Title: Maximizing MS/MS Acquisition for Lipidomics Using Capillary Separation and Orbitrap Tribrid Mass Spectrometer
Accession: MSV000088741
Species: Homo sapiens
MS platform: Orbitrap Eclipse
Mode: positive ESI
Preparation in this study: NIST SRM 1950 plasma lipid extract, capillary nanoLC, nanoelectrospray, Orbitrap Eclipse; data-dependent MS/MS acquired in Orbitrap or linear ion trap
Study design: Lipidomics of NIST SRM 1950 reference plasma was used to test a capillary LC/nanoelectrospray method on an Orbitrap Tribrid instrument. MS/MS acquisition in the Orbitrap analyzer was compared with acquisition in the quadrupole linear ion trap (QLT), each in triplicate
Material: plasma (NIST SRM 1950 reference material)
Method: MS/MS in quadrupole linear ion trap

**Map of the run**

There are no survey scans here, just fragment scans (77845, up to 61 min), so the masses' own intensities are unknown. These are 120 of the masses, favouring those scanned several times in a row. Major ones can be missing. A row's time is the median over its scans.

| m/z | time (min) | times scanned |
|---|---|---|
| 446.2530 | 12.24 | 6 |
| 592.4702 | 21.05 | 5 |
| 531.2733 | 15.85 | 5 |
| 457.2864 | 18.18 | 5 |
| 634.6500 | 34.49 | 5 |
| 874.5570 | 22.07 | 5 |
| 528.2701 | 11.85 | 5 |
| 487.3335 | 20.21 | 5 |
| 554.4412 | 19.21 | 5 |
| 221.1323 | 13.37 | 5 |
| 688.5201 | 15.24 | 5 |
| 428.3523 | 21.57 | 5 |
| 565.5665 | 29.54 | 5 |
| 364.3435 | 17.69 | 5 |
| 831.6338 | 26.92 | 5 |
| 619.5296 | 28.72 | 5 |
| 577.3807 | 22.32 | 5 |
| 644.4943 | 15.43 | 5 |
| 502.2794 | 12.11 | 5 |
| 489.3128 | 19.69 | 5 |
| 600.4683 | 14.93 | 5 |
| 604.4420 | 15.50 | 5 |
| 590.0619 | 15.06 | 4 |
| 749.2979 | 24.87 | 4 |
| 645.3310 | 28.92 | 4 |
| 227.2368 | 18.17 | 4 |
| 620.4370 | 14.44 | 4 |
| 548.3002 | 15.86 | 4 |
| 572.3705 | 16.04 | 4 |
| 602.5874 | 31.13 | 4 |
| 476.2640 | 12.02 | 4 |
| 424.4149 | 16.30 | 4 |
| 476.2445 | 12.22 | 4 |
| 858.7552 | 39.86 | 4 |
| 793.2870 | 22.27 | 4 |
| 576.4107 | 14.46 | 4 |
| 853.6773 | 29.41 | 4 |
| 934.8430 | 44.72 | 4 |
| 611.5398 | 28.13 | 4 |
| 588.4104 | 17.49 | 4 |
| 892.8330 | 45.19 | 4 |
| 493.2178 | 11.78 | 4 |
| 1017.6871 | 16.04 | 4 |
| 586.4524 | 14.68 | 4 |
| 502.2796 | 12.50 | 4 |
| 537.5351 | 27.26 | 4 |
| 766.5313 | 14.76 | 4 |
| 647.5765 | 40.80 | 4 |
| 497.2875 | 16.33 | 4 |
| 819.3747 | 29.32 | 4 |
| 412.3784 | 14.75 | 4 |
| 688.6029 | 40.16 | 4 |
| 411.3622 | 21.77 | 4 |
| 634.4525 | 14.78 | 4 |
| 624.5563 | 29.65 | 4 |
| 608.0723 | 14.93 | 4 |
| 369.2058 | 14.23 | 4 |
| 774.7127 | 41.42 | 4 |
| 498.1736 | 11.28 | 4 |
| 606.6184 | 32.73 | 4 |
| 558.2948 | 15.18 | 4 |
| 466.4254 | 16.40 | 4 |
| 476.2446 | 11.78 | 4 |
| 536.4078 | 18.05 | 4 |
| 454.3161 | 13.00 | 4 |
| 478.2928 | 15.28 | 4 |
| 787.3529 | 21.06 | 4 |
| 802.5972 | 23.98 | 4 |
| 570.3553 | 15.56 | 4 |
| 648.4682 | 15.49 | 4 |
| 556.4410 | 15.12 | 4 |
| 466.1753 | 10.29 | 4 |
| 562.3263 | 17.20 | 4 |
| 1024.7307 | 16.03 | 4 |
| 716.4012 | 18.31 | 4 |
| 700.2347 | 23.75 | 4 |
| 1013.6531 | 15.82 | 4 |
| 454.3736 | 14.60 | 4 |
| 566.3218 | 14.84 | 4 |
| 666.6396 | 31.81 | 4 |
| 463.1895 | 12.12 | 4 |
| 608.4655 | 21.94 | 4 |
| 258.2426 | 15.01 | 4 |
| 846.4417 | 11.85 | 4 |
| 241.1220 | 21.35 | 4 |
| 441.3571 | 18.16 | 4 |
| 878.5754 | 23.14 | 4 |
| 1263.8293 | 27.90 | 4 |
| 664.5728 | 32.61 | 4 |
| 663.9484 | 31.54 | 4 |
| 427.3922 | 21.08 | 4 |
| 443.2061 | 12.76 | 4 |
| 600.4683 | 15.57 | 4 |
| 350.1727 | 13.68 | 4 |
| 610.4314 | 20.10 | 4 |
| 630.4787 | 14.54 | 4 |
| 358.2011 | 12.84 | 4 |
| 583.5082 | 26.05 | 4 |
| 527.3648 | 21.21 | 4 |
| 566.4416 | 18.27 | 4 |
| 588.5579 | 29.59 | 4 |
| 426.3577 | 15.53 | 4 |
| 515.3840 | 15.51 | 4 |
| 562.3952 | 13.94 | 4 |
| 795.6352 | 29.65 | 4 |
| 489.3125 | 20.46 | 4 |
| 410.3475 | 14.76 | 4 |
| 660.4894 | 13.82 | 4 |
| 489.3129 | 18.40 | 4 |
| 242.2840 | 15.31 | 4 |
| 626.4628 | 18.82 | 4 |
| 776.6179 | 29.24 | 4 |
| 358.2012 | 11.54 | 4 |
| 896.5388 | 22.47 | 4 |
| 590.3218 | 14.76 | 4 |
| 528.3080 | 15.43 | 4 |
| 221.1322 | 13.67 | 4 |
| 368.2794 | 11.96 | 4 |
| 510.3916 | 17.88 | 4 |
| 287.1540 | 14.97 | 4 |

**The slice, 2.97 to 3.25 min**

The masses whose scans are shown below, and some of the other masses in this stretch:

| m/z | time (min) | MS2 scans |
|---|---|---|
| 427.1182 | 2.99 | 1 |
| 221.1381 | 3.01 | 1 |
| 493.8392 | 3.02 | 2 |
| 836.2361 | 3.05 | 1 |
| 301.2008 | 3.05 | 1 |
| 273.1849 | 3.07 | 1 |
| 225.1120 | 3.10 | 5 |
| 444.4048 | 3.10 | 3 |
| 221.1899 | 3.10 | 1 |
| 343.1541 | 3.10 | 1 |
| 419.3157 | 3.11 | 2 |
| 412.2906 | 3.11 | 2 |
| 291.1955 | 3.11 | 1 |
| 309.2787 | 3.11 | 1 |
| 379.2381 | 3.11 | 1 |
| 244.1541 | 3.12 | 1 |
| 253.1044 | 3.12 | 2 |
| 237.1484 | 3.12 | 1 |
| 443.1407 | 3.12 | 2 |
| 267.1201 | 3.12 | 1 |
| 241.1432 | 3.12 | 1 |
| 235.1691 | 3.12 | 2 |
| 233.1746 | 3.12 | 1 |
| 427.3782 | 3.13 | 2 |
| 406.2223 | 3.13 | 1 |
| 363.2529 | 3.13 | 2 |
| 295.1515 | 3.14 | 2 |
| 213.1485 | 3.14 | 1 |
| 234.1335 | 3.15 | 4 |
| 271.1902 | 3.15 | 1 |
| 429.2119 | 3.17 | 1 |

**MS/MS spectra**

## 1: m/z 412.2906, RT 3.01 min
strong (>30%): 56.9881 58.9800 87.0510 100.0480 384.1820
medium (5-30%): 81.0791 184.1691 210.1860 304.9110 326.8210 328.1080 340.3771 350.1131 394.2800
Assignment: Losses from the precursor: H2O to 394.2800.

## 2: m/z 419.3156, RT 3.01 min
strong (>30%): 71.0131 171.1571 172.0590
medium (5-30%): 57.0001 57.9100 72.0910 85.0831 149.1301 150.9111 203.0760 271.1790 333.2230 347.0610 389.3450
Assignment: Ion formula probably C26H43O4+. Much of the strong signal is not assigned to this ion.

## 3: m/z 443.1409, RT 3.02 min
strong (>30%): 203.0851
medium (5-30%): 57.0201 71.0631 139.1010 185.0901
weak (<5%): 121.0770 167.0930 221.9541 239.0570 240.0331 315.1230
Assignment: No confident match or formula.

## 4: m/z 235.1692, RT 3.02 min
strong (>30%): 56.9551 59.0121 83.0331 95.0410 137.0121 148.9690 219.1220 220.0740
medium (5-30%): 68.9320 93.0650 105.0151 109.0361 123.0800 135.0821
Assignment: Ion formula probably C15H23O2+. Much of the strong signal is not assigned to this ion.

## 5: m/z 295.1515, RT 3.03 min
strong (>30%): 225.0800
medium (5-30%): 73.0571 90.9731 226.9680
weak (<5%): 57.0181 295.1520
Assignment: Ion formula probably C14H24NaO5+. Another ion of the same compound would help confirm this. Much of the strong signal is not assigned to this ion.

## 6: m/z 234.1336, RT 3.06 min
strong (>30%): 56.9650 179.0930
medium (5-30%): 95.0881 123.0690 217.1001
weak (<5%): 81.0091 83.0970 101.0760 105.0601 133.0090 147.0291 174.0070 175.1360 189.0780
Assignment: Ion formula probably C10H20NO5+. This scan alone may not settle the call.

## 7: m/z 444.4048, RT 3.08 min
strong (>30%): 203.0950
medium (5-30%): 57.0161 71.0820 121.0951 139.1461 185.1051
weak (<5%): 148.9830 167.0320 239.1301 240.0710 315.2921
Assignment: Ion formula probably C26H54NO4+.

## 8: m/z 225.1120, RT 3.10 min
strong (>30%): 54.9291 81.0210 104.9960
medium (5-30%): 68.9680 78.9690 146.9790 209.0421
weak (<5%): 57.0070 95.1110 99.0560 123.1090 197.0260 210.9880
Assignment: The ion is C12H17O4+. This scan alone may not settle the call.

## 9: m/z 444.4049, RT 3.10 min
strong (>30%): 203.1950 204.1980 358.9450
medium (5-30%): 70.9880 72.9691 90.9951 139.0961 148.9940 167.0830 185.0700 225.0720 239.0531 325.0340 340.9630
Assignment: Ion formula probably C26H54NO4+. Much of the strong signal is not assigned to this ion.

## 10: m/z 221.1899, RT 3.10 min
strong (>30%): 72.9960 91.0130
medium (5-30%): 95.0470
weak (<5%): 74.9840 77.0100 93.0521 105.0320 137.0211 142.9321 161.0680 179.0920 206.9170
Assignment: Likely siloxane background ion. This scan alone may not settle the call. Confidence 0.93.

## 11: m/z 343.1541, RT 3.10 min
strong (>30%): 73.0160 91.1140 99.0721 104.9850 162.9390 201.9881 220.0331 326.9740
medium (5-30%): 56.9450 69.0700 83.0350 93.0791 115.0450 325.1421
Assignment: Ion formula probably C20H23O5+. Much of the strong signal is not assigned to this ion.

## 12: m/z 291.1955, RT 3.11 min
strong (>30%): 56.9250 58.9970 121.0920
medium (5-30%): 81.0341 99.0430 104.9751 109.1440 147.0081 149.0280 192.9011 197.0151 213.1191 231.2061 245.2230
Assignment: Ion formula probably C18H27O3+. Much of the strong signal is not assigned to this ion.

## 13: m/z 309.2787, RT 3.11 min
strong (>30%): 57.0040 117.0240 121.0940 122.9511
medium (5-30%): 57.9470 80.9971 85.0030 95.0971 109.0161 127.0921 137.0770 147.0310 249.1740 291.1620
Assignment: Ion formula probably C20H37O2+. Much of the strong signal is not assigned to this ion.

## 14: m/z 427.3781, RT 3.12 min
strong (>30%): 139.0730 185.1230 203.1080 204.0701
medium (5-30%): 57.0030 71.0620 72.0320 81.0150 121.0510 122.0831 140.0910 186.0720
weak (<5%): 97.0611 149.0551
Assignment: Ion formula probably C26H51O4+. This scan alone may not settle the call. Much of the strong signal is not assigned to this ion.

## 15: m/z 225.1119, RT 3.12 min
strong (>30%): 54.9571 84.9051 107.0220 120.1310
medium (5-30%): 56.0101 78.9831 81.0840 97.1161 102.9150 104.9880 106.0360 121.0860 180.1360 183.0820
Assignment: The ion is C12H17O4+. This scan alone may not settle the call. Much of the strong signal is not assigned to this ion.

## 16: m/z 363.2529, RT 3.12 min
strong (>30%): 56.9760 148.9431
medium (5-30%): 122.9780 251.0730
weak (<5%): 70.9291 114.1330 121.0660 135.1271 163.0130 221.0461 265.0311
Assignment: Ion formula probably C22H35O4+. Much of the strong signal is not assigned to this ion.

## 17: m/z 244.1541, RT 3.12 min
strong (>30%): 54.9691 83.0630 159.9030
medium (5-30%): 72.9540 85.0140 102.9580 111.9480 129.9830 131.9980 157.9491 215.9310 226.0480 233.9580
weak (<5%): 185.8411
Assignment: The ion is C12H22NO4+. This scan alone may not settle the call. Much of the strong signal is not assigned to this ion.

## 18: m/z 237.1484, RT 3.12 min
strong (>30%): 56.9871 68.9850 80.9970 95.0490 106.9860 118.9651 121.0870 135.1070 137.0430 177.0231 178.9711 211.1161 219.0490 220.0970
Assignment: Ion formula probably C14H21O3+. Much of the strong signal is not assigned to this ion.

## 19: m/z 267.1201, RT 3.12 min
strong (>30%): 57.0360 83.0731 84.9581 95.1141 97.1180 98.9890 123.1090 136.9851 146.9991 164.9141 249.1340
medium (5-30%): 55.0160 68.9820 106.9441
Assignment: No annotation.

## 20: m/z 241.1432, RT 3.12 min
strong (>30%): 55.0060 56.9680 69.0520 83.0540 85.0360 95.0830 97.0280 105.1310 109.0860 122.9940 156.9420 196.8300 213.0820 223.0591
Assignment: No confident match or formula.

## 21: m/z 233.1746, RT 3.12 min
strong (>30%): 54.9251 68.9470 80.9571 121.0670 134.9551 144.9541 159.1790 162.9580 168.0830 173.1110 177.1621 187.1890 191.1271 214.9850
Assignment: Losses from the precursor: C3H6 to 191.1271.

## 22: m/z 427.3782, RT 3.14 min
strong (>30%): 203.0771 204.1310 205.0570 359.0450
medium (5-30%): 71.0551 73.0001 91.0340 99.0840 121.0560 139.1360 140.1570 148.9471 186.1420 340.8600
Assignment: The ion is C26H51O4+. This scan alone may not settle the call. Much of the strong signal is not assigned to this ion.

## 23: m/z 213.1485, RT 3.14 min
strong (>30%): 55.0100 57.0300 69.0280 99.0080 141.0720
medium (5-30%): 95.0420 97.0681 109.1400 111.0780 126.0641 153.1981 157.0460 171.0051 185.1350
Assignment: Ion formula probably C12H21O3+. Much of the strong signal is not assigned to this ion.

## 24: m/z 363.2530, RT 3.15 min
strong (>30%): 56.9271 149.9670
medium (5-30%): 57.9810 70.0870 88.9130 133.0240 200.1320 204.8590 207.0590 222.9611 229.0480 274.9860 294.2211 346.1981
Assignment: Ion formula probably C22H35O4+. Much of the strong signal is not assigned to this ion.

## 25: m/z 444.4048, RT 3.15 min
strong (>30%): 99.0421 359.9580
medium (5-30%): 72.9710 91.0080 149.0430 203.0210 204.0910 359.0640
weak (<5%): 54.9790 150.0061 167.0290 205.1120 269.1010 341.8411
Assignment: Ion formula probably C26H54NO4+. Much of the strong signal is not assigned to this ion.

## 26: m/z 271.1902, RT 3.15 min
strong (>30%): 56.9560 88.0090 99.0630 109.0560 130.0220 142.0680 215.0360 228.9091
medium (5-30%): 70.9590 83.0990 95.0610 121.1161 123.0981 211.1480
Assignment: Not annotated.

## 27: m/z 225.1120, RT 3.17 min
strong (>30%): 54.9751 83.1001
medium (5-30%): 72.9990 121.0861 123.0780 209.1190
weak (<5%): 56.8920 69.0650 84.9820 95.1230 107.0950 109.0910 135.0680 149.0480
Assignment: The ion is C12H17O4+. This scan alone may not settle the call. Much of the strong signal is not assigned to this ion.

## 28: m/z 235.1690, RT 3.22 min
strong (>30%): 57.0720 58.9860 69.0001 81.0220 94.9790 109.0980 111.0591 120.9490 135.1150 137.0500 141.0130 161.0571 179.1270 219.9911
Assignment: Ion formula probably C15H23O2+. This scan alone may not settle the call. Much of the strong signal is not assigned to this ion.

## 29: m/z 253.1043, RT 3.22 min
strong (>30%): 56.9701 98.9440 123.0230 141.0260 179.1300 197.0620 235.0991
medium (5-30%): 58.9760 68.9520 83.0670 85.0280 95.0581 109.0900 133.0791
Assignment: Unknown.

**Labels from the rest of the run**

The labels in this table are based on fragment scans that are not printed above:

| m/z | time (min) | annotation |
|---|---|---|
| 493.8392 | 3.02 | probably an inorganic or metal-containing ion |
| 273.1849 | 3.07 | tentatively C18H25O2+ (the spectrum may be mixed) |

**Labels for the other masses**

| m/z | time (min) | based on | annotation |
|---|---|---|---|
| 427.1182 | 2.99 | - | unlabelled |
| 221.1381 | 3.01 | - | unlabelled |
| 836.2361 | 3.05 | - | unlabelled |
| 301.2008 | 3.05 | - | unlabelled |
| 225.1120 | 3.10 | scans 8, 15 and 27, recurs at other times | probably C12H17O4+ (perhaps background, or a peak's tail) |
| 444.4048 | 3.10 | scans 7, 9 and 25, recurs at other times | tentatively C26H54NO4+ (perhaps background, or a peak's tail) |
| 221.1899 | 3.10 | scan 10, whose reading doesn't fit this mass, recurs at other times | unlabelled (perhaps background, or a peak's tail) |
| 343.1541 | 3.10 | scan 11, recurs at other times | tentatively C20H23O5+ (the spectrum may be mixed) (perhaps background, or a peak's tail) |
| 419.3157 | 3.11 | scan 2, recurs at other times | tentatively C26H43O4+ (the spectrum may be mixed) (perhaps background, or a peak's tail) |
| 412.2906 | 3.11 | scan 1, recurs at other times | unlabelled (perhaps background, or a peak's tail) |
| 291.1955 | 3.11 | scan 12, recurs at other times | tentatively C18H27O3+ (the spectrum may be mixed) (perhaps background, or a peak's tail) |
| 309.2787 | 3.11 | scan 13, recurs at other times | tentatively C20H37O2+ (the spectrum may be mixed) (perhaps background, or a peak's tail) |
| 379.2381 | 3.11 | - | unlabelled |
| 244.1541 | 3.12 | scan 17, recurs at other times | probably C12H22NO4+ (the spectrum may be mixed) (perhaps background, or a peak's tail) |
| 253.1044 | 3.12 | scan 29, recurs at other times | unlabelled (perhaps background, or a peak's tail) |
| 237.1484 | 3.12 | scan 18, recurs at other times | tentatively C14H21O3+ (the spectrum may be mixed) (perhaps background, or a peak's tail) |
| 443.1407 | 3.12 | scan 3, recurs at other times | unlabelled (perhaps background, or a peak's tail) |
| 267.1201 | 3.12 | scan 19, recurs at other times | unlabelled (perhaps background, or a peak's tail) |
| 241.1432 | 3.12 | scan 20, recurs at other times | unlabelled (perhaps background, or a peak's tail) |
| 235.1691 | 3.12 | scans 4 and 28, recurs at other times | tentatively C15H23O2+ (the spectrum may be mixed) (perhaps background, or a peak's tail) |
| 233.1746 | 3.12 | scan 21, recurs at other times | unlabelled (perhaps background, or a peak's tail) |
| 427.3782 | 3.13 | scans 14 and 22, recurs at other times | tentatively C26H51O4+ (the spectrum may be mixed) (perhaps background, or a peak's tail) |
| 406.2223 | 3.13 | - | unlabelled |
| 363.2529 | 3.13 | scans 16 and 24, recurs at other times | tentatively C22H35O4+ (the spectrum may be mixed) (perhaps background, or a peak's tail) |
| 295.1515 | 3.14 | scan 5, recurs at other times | tentatively C14H24NaO5+ (the spectrum may be mixed) (perhaps background, or a peak's tail) |
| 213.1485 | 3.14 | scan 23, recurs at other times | tentatively C12H21O3+ (the spectrum may be mixed) (perhaps background, or a peak's tail) |
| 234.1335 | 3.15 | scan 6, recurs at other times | tentatively C10H20NO5+ (perhaps background, or a peak's tail) |
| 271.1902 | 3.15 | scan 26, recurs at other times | unlabelled (perhaps background, or a peak's tail) |
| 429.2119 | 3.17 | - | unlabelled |